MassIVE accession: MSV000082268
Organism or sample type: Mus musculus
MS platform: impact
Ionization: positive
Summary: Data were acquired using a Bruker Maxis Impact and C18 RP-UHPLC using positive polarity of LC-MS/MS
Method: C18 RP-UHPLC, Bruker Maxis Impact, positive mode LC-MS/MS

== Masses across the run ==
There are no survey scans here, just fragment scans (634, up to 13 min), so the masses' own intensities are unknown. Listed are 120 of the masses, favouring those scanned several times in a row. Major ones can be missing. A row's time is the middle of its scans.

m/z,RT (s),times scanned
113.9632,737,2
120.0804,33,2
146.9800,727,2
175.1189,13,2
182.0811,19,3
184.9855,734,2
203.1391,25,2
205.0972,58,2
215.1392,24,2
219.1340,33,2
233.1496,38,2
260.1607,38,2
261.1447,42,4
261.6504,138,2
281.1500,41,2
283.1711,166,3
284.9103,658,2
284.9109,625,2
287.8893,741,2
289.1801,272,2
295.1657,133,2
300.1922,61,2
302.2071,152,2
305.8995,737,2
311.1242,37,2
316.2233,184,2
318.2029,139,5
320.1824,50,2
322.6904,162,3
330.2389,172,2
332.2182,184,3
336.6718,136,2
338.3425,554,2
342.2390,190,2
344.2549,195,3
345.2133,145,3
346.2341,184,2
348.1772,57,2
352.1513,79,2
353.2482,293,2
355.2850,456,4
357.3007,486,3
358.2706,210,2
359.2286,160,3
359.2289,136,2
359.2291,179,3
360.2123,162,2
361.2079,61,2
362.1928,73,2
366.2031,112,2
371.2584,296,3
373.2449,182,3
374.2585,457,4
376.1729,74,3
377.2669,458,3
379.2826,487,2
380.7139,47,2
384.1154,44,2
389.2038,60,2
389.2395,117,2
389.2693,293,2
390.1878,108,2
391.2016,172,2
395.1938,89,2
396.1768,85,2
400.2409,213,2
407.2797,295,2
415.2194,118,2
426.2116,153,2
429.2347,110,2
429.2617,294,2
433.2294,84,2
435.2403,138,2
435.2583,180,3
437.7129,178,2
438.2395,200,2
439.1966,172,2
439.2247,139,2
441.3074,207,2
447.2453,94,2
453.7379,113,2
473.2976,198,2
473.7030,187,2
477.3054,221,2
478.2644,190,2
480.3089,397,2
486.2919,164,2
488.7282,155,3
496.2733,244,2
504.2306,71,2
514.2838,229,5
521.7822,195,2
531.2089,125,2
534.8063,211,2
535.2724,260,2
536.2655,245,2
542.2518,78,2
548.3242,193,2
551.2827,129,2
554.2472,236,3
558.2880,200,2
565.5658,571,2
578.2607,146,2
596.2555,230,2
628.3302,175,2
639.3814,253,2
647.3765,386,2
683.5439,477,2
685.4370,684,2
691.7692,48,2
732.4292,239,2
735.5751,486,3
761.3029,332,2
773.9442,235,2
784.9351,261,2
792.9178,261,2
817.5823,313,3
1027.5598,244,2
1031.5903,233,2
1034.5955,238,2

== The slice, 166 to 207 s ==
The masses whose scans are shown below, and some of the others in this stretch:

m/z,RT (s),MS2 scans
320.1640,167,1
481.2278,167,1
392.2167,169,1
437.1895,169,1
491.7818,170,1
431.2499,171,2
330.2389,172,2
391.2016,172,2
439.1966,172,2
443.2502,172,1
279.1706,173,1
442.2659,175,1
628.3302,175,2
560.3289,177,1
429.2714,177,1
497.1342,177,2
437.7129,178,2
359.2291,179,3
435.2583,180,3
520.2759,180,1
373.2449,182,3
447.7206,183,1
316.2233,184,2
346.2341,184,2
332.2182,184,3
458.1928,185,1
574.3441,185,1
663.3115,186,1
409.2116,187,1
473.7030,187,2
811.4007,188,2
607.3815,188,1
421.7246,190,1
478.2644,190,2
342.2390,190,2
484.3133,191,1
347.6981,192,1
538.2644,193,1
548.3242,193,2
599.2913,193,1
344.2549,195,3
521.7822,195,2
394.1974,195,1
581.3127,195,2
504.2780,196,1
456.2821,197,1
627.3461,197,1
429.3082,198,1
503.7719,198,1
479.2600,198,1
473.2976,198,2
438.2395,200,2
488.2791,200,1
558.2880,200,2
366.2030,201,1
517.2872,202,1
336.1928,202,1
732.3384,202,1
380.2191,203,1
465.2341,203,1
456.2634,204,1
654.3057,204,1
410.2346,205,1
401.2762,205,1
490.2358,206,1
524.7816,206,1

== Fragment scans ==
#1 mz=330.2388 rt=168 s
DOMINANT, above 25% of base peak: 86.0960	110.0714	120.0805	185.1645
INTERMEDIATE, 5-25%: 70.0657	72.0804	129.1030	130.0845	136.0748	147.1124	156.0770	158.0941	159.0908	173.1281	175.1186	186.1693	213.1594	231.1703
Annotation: Likely formula C16H31N3O4 ([M+H]+, ion C16H32N3O4+).
Candidates for C16H31N3O4 [M+H]+, with the chance of each:
- Leu-Val-Val, CC(C)CC(N)C(=O)NC(C(=O)NC(C(=O)O)C(C)C)C(C)C 11%
- Ile-Val-Val, CCC(C)C(N)C(=O)NC(C(=O)NC(C(=O)O)C(C)C)C(C)C 5%
- Val-Ile-Val, CCC(C)C(NC(=O)C(N)C(C)C)C(=O)NC(C(=O)O)C(C)C 5%
- Val-Leu-Val, CC(C)CC(NC(=O)C(N)C(C)C)C(=O)NC(C(=O)O)C(C)C 3%
- not listed 76%
Peak assignments:
- 231.1703 = C11H23N2O3+ loss of C5H9NO
- 213.1594 = C11H21N2O2+ loss of C5H11NO2
- 185.1645 = C10H21N2O+ loss of C6H11NO3
- 173.1281 = C8H17N2O2+ loss of C8H15NO2
- 159.0908 = C10H11N2+
- 156.0770 = C6H10N3O2+ loss of C10H22O2
- 147.1124 = C6H15N2O2+ loss of C10H17NO2
- 136.0748 = C8H10NO+
- 110.0714 = C5H8N3+
- 86.0960 = C5H12N+
- 72.0804 = C4H10N+
- 70.0657 = C4H8N+

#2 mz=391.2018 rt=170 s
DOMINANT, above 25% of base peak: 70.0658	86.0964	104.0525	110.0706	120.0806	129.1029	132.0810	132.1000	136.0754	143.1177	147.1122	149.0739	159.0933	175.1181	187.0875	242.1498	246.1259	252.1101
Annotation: Fragments with one fitting formula: 147.1122 C6H15N2O2+, 143.1177 C7H15N2O+, 136.0754 C8H10NO+, 132.0810 C9H10N+, 110.0706 C5H8N3+, 86.0964 C5H12N+. Possible markers: 136.0754 (tyrosine immonium), 110.0706 (histidine immonium), 86.0964 (leucine or isoleucine immonium). No formula scored well. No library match.

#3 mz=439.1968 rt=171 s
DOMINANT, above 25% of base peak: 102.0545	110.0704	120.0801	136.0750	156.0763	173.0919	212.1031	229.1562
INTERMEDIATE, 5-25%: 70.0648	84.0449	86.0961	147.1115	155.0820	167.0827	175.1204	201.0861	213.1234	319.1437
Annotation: Ion formula probably C23H27N4O5+. This spectrum alone may not be enough to confirm it.
Candidates for C23H26N4O5 [M+H]+, with the chance of each:
- CC(N)C(=O)NC(Cc1ccc(O)cc1)C(=O)NC(Cc1c[nH]c2ccccc12)C(=O)O 24%
- not listed 76%
Peak assignments:
- 319.1437 = C20H19N2O2+ loss of C3H8N2O3
- 229.1562 = C14H19N3+•
- 213.1234 = C10H17N2O3+
- 212.1031 = C9H14N3O3+
- 201.0861 = C8H13N2O4+
- 173.0919 = C7H13N2O3+
- 156.0763 = C6H10N3O2+
- 155.0820 = C7H11N2O2+
- 136.0750 = C8H10NO+
- 110.0704 = C5H8N3+
- 102.0545 = C4H8NO2+
- 86.0961 = C5H12N+
- 84.0449 = C4H6NO+
- 70.0648 = C4H8N+

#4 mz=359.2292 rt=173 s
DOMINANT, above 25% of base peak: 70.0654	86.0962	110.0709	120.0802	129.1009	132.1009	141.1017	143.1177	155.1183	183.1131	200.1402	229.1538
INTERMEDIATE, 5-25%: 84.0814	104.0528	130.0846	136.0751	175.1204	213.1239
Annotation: Ion formula probably C16H31N4O5+.
Peak assignments:
- 229.1538 = C11H21N2O3+ loss of C5H10N2O2
- 213.1239 = C10H17N2O3+ loss of C6H14N2O2
- 183.1131 = C9H15N2O2+ loss of C7H16N2O3
- 155.1183 = C8H15N2O+
- 143.1177 = C7H15N2O+
- 141.1017 = C7H13N2O+
- 136.0751 = C8H10NO+
- 132.1009 = C6H14NO2+
- 110.0709 = C5H8N3+
- 86.0962 = C5H12N+
- 84.0814 = C5H10N+
- 70.0654 = C4H8N+

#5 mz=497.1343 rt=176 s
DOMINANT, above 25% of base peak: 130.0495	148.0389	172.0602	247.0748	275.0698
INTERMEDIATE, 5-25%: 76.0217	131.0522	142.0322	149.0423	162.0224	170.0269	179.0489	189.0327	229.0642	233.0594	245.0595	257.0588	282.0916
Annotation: Likely formula C20H24N4O9S ([M+H]+, ion C20H25N4O9S+).
Candidates for C20H24N4O9S [M+H]+, with the chance of each:
- CC(=O)NC(CCC(=O)NC(CSC(=O)c1ccccc1NC=O)C(=O)NCC(=O)O)C(=O)O (in silico) 10%
- not listed 90%
Peak assignments:
- 172.0602 = C7H10NO4+
- 170.0269 = C7H8NO2S+
- 162.0224 = C5H8NO3S+
- 148.0389 = C8H6NO2+
- 142.0322 = C6H8NOS+
- 130.0495 = C5H8NO3+
- 76.0217 = C2H6NS+

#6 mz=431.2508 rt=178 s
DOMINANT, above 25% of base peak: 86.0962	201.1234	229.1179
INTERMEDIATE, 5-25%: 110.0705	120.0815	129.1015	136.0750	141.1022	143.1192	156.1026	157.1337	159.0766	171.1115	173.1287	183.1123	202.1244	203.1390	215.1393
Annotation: Likely formula C19H34N4O7 ([M+H]+, ion C19H35N4O7+).
Peak assignments:
- 229.1179 = C10H17N2O4+
- 215.1393 = C10H19N2O3+
- 203.1390 = C9H19N2O3+
- 201.1234 = C9H17N2O3+
- 183.1123 = C9H15N2O2+
- 173.1287 = C8H17N2O2+
- 171.1115 = C8H15N2O2+
- 159.0766 = C6H11N2O3+
- 157.1337 = C8H17N2O+
- 141.1022 = C7H13N2O+
- 136.0750 = C8H10NO+
- 110.0705 = C5H8N3+
- 86.0962 = C5H12N+

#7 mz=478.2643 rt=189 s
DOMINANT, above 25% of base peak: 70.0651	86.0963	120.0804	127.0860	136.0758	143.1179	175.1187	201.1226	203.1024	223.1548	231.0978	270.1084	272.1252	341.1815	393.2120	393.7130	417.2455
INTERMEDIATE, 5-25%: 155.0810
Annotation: Likely formula C21H37N5O6 ([M+Na]+, ion C21H37N5NaO6+). Another ion of the same compound would help confirm this.
Peak assignments:
- 417.2455 = C20H34N4NaO4+ loss of CH3NO2
- 393.2120 = C19H29N4O5+
- 272.1252 = C14H19NNaO3+
- 223.1548 = C11H19N4O+
- 203.1024 = C8H15N2O4+
- 201.1226 = C9H17N2O3+
- 175.1187 = C6H15N4O2+
- 155.0810 = C7H11N2O2+
- 143.1179 = C7H15N2O+
- 136.0758 = C8H10NO+
- 127.0860 = C6H11N2O+
- 86.0963 = C5H12N+
- 70.0651 = C4H8N+

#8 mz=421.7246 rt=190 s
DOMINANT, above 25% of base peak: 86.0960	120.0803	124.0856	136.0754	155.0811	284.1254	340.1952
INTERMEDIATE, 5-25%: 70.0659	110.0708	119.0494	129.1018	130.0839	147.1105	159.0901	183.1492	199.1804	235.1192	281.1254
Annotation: Fragments with one fitting formula: 155.0811 C7H11N2O2+, 136.0754 C8H10NO+, 110.0708 C5H8N3+, 86.0960 C5H12N+. Possible markers: 136.0754 (tyrosine immonium), 110.0708 (histidine immonium), 86.0960 (leucine or isoleucine immonium). No formula scored well. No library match.

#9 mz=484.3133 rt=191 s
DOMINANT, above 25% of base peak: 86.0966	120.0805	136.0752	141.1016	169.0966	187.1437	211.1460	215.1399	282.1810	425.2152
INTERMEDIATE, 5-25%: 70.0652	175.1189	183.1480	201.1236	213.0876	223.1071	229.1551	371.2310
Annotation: Likely formula C23H41N5O6 ([M+H]+, ion C23H42N5O6+). A better scan would help confirm this.
Peak assignments:
- 282.1810 = C14H24N3O3+
- 229.1551 = C11H21N2O3+
- 223.1071 = C11H15N2O3+
- 201.1236 = C9H17N2O3+
- 187.1437 = C9H19N2O2+
- 183.1480 = C10H19N2O+
- 175.1189 = C6H15N4O2+
- 169.0966 = C8H13N2O2+
- 141.1016 = C7H13N2O+
- 136.0752 = C8H10NO+
- 86.0966 = C5H12N+
- 70.0652 = C4H8N+

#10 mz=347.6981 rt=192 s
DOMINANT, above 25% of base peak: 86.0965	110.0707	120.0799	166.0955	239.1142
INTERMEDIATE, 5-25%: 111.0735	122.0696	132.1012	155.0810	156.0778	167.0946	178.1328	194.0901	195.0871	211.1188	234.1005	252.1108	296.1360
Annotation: Fragments with one fitting formula: 110.0707 C5H8N3+, 86.0965 C5H12N+. Possible markers: 110.0707 (histidine immonium), 86.0965 (leucine or isoleucine immonium). No formula scored well. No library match.

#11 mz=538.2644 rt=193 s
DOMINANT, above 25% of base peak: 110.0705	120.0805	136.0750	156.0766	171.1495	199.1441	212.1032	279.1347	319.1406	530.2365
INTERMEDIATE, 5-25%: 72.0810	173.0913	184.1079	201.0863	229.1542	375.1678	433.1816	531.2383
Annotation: Fragments with one fitting formula: 173.0913 C7H13N2O3+, 171.1495 C9H19N2O+, 156.0766 C6H10N3O2+, 110.0705 C5H8N3+, 72.0810 C4H10N+. Possible markers: 110.0705 (histidine immonium). No formula scored well. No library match.

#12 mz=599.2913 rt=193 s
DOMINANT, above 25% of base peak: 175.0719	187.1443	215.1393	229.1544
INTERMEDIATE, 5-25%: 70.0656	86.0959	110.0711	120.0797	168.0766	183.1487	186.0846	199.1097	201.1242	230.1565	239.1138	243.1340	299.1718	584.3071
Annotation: Fragments with one fitting formula: 168.0766 C7H10N3O2+, 110.0711 C5H8N3+, 86.0959 C5H12N+, 70.0656 C4H8N+. Possible markers: 110.0711 (histidine immonium), 86.0959 (leucine or isoleucine immonium), 70.0656 (proline immonium). No formula scored well. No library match.

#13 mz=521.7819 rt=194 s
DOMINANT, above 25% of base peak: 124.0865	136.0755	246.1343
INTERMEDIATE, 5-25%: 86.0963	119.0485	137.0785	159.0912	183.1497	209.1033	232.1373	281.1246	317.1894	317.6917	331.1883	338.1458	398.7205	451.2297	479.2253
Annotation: Fragments with one fitting formula: 159.0912 C10H11N2+, 136.0755 C8H10NO+, 124.0865 C6H10N3+, 86.0963 C5H12N+. Possible markers: 136.0755 (tyrosine immonium). No formula scored well. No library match.

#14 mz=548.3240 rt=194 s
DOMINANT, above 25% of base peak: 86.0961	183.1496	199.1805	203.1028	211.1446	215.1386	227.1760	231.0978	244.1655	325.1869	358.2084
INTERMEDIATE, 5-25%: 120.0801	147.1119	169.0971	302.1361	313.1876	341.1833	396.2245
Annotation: Fragments with one fitting formula: 169.0971 C8H13N2O2+, 147.1119 C6H15N2O2+, 86.0961 C5H12N+. Possible markers: 86.0961 (leucine or isoleucine immonium). No formula scored well. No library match.

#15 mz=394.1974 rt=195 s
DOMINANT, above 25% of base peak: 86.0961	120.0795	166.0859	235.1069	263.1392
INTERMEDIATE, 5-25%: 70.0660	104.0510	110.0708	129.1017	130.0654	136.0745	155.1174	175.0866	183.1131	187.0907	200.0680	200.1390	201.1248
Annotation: Likely formula C19H27N3O6 ([M+H]+, ion C19H28N3O6+).
Candidates for C19H27N3O6 [M+H]+, with the chance of each:
- Leu-Asp-Phe, CC(C)CC(N)C(=O)NC(CC(=O)O)C(=O)NC(Cc1ccccc1)C(=O)O 20%
- Asp-Leu-Phe, CC(C)CC(NC(=O)C(N)CC(=O)O)C(=O)NC(Cc1ccccc1)C(=O)O 12%
- Asp-Ile-Phe, CCC(C)C(NC(=O)C(N)CC(=O)O)C(=O)NC(Cc1ccccc1)C(=O)O 10%
- Leu-Phe-Asp, CC(C)CC(N)C(=O)NC(Cc1ccccc1)C(=O)NC(CC(=O)O)C(=O)O 4%
- Ile-Asp-Phe, CCC(C)C(N)C(=O)NC(CC(=O)O)C(=O)NC(Cc1ccccc1)C(=O)O 4%
- not listed 50%
Peak assignments:
- 263.1392 = C14H19N2O3+ loss of C5H9NO3
- 235.1069 = C12H15N2O3+ loss of C7H13NO3
- 201.1248 = C12H15N3+•
- 200.1390 = C9H18N3O2+ loss of C10H10O4
- 200.0680 = C9H12O5+•
- 183.1131 = C9H15N2O2+
- 175.0866 = C10H11N2O+
- 166.0859 = C9H12NO2+
- 155.1174 = C8H15N2O+
- 136.0745 = C8H10NO+
- 130.0654 = C9H8N+
- 110.0708 = C5H8N3+
- 86.0961 = C5H12N+

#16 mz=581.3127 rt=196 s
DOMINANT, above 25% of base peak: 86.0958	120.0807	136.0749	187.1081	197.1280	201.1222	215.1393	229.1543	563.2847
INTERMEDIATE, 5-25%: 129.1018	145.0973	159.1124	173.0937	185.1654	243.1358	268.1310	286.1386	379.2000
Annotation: Fragments with one fitting formula: 159.1124 C7H15N2O2+, 145.0973 C6H13N2O2+, 86.0958 C5H12N+. Possible markers: 86.0958 (leucine or isoleucine immonium). No formula scored well. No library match.

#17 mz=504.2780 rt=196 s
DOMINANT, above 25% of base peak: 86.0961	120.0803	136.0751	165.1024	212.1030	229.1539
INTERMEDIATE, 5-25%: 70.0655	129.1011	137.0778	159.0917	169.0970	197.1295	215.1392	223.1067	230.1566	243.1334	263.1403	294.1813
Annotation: Fragments with one fitting formula: 169.0970 C8H13N2O2+, 165.1024 C9H13N2O+, 159.0917 C10H11N2+, 86.0961 C5H12N+, 70.0655 C4H8N+. Possible markers: 159.0917 (tryptophan immonium), 86.0961 (leucine or isoleucine immonium). No formula scored well. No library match.

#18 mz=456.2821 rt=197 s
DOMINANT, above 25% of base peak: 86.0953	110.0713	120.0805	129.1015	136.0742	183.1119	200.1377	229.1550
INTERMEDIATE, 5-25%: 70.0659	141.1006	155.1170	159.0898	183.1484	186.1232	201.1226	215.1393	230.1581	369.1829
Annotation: Likely formula C21H37N5O6 ([M+H]+, ion C21H38N5O6+).
Peak assignments:
- 229.1550 = C11H21N2O3+
- 215.1393 = C10H19N2O3+
- 201.1226 = C9H17N2O3+
- 186.1232 = C8H16N3O2+
- 183.1484 = C10H19N2O+
- 183.1119 = C9H15N2O2+
- 155.1170 = C8H15N2O+
- 136.0742 = C6H8N4+•
- 110.0713 = C5H8N3+
- 86.0953 = C5H12N+
- 70.0659 = C4H8N+

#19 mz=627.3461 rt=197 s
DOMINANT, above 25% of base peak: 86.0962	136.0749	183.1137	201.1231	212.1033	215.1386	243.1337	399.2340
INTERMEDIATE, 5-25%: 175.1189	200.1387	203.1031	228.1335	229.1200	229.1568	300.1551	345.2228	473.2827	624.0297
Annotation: Fragments with one fitting formula: 86.0962 C5H12N+. Possible markers: 86.0962 (leucine or isoleucine immonium). No formula scored well. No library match.

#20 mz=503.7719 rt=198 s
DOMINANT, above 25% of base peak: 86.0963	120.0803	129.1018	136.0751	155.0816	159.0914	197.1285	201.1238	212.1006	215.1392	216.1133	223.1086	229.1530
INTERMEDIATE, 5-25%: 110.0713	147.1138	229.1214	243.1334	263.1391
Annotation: Fragments with one fitting formula: 159.0914 C10H11N2+, 155.0816 C7H11N2O2+, 136.0751 C8H10NO+, 110.0713 C5H8N3+, 86.0963 C5H12N+. Possible markers: 159.0914 (tryptophan immonium), 136.0751 (tyrosine immonium), 110.0713 (histidine immonium). No formula scored well. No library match.

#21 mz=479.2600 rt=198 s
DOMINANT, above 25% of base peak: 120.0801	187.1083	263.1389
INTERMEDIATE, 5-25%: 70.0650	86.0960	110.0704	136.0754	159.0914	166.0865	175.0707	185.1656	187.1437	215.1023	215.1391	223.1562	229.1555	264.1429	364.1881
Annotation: Fragments with one fitting formula: 166.0865 C9H12NO2+, 159.0914 C10H11N2+, 136.0754 C8H10NO+, 86.0960 C5H12N+, 70.0650 C4H8N+. Possible markers: 136.0754 (tyrosine immonium), 86.0960 (leucine or isoleucine immonium), 70.0650 (proline immonium). No formula scored well. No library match.

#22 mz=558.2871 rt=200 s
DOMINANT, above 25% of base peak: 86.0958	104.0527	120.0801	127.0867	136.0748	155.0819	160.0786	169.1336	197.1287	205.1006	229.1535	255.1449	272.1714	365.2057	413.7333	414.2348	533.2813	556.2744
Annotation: Ion formula probably C23H40N7O9+. This spectrum alone may not be enough to confirm it.
Peak assignments:
- 533.2813 = C21H39N7O9+•
- 414.2348 = C18H32N5O6+ loss of C5H8N2O3
- 365.2057 = C19H29N2O5+ loss of C4H11N5O4
- 272.1714 = C11H22N5O3+
- 255.1449 = C11H19N4O3+
- 229.1535 = C11H21N2O3+
- 205.1006 = C16H13+
- 197.1287 = C10H17N2O2+
- 169.1336 = C9H17N2O+
- 155.0819 = C7H11N2O2+
- 136.0748 = C8H10NO+
- 127.0867 = C6H11N2O+
- 86.0958 = C5H12N+

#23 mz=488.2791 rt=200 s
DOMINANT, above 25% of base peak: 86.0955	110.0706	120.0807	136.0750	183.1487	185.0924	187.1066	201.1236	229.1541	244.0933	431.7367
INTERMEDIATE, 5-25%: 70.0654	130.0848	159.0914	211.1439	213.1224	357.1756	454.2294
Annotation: Fragments with one fitting formula: 159.0914 C10H11N2+, 110.0706 C5H8N3+, 70.0654 C4H8N+. Possible markers: 159.0914 (tryptophan immonium), 110.0706 (histidine immonium), 70.0654 (proline immonium). Formula candidates: C23H42N3O6S+, score 0.09. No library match.

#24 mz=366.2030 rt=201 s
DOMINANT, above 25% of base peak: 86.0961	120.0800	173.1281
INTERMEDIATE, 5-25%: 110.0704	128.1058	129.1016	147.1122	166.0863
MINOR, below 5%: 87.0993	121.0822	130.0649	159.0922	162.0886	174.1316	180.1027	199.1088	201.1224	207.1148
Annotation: [M+H]+ of C18H27N3O5; a weak lead is Ser-Leu-Phe, CC(C)CC(NC(=O)C(N)CO)C(=O)NC(Cc1ccccc1)C(=O)O or something close to it. Class: Polypeptides.
Candidates for C18H27N3O5 [M+H]+, with the chance of each:
- Ser-Leu-Phe, CC(C)CC(NC(=O)C(N)CO)C(=O)NC(Cc1ccccc1)C(=O)O 26%
- Ser-Ile-Phe, CCC(C)C(NC(=O)C(N)CO)C(=O)NC(Cc1ccccc1)C(=O)O 7%
- not listed 67%
Peak assignments:
- 201.1224 = C9H17N2O3+ loss of C9H11NO2
- 173.1281 = C8H17N2O2+ loss of C10H11NO3
- 166.0863 = C9H12NO2+
- 147.1122 = C6H15N2O2+
- 130.0649 = C9H8N+
- 128.1058 = C7H14NO+
- 110.0704 = C5H8N3+
- 86.0961 = C5H12N+

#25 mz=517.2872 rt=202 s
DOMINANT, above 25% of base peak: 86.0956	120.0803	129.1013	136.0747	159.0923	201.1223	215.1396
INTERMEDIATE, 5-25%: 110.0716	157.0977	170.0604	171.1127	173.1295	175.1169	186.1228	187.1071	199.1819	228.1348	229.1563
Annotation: Fragments with one fitting formula: 171.1127 C8H15N2O2+, 86.0956 C5H12N+. Possible markers: 86.0956 (leucine or isoleucine immonium). No formula scored well. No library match.

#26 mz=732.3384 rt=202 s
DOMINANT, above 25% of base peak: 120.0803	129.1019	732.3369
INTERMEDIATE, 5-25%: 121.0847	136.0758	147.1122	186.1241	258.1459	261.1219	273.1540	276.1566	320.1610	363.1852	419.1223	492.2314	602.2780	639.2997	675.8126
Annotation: Fragments with one fitting formula: 147.1122 C6H15N2O2+, 136.0758 C8H10NO+. No formula scored well. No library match.

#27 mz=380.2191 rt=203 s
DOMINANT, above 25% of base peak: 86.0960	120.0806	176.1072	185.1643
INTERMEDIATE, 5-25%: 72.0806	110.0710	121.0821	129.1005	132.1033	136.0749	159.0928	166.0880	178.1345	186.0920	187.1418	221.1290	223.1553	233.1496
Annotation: [M+H]+ of C19H29N3O5; a weak lead is Phe-Leu-Thr, CC(C)CC(NC(=O)C(N)Cc1ccccc1)C(=O)NC(C(=O)O)C(C)O or something close to it.
Peak assignments:
- 233.1496 = C10H21N2O4+ loss of C9H9NO
- 223.1553 = C13H21NO2+•
- 221.1290 = C12H17N2O2+ loss of C7H13NO3
- 185.1643 = C10H21N2O+ loss of C9H9NO4
- 176.1072 = C11H14NO+
- 136.0749 = C8H10NO+
- 110.0710 = C5H8N3+
- 86.0960 = C5H12N+
- 72.0806 = C4H10N+

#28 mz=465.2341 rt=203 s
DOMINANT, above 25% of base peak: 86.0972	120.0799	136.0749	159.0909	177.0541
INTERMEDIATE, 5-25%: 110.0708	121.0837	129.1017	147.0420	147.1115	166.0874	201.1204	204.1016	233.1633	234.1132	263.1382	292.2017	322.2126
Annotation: Likely formula C22H32N4O7 ([M+H]+, ion C22H33N4O7+). A better scan would help confirm this.
Candidates for C22H32N4O7 [M+H]+, with the chance of each:
- CC(C)CC(NC(=O)C(C)N)C(=O)NC(CC(=O)O)C(=O)NC(Cc1ccccc1)C(=O)O (in silico) 11%
- CCC(C)C(NC(=O)C(C)N)C(=O)NC(CC(=O)O)C(=O)NC(Cc1ccccc1)C(=O)O (in silico) 3%
- not listed 86%
Peak assignments:
- 322.2126 = C17H28N3O3+ loss of C5H5NO4
- 292.2017 = C16H26N3O2+ loss of C6H7NO5
- 263.1382 = C14H19N2O3+
- 204.1016 = C12H14NO2+
- 177.0541 = C10H9O3+
- 159.0909 = C10H11N2+
- 147.0420 = C7H5N3O+•
- 136.0749 = C8H10NO+
- 110.0708 = C5H8N3+
- 86.0972 = C5H12N+

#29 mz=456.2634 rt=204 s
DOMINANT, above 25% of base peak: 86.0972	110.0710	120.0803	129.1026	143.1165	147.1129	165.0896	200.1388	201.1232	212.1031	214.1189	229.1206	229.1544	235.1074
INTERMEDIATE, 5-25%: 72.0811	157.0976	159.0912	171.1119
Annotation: Fragments with one fitting formula: 159.0912 C10H11N2+, 147.1129 C6H15N2O2+, 110.0710 C5H8N3+, 72.0811 C4H10N+. Possible markers: 159.0912 (tryptophan immonium), 110.0710 (histidine immonium). No formula scored well. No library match.

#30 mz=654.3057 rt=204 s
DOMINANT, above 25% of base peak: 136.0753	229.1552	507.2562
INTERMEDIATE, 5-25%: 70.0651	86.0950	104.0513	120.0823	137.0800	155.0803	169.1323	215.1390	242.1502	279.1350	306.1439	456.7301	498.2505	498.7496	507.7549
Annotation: Fragments with one fitting formula: 136.0753 C8H10NO+, 70.0651 C4H8N+. Possible markers: 136.0753 (tyrosine immonium). No formula scored well. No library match.

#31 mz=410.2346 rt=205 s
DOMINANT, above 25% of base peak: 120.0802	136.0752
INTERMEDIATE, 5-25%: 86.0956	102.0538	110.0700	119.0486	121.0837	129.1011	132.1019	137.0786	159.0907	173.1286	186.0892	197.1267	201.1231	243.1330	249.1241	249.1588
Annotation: Fragments with one fitting formula: 173.1286 C8H17N2O2+, 159.0907 C10H11N2+, 136.0752 C8H10NO+, 132.1019 C6H14NO2+, 86.0956 C5H12N+. Possible markers: 136.0752 (tyrosine immonium), 86.0956 (leucine or isoleucine immonium). No formula scored well. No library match.

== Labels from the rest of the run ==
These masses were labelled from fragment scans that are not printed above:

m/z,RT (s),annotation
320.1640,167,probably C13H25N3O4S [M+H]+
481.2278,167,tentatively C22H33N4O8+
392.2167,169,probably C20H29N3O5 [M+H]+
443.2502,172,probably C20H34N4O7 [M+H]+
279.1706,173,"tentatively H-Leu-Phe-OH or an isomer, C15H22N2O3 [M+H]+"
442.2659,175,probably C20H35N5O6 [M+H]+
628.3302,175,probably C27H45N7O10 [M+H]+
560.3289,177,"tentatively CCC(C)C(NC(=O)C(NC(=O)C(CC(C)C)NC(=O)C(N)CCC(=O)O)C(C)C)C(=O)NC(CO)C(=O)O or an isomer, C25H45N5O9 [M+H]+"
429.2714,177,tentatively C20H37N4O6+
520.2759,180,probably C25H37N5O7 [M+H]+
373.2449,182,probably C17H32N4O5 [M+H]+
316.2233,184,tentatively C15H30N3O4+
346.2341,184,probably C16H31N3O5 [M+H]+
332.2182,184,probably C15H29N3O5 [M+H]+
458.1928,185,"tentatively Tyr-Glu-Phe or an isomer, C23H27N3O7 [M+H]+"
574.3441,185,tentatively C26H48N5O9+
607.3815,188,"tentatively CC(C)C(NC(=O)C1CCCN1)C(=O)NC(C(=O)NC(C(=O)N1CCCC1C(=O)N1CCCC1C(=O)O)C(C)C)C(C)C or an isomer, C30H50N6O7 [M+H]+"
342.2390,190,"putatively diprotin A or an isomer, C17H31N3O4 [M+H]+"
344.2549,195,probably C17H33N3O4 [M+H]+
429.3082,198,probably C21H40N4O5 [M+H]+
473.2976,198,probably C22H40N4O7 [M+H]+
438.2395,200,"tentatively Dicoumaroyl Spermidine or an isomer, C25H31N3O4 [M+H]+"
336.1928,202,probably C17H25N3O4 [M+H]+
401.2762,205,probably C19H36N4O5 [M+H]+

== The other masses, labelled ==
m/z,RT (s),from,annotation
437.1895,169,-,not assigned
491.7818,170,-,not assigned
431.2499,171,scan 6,probably C19H34N4O7 [M+H]+
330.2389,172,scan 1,probably C16H31N3O4 [M+H]+
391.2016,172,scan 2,not assigned
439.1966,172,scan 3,tentatively C23H27N4O5+
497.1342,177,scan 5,probably C20H24N4O9S [M+H]+
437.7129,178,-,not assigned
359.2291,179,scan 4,tentatively C16H31N4O5+
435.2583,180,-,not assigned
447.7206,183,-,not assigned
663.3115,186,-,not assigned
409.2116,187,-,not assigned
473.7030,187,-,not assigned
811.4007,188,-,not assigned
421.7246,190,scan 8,not assigned
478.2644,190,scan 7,probably C21H37N5O6 [M+Na]+
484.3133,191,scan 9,probably C23H41N5O6 [M+H]+
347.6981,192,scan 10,not assigned
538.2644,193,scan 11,not assigned
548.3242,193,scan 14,not assigned
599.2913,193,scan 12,not assigned
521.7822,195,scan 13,not assigned
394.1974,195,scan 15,probably C19H27N3O6 [M+H]+
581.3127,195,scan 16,not assigned
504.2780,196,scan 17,not assigned
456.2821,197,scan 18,probably C21H37N5O6 [M+H]+
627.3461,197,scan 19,not assigned
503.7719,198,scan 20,not assigned
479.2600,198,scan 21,not assigned
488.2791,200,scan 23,not assigned
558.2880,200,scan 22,tentatively C23H40N7O9+
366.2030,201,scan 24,"tentatively Ser-Leu-Phe or an isomer, C18H27N3O5 [M+H]+"
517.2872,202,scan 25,not assigned
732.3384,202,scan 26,not assigned
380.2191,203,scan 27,"tentatively Phe-Leu-Thr or an isomer, C19H29N3O5 [M+H]+"
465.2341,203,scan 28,probably C22H32N4O7 [M+H]+
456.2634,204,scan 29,not assigned
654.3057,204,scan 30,not assigned
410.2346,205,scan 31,not assigned
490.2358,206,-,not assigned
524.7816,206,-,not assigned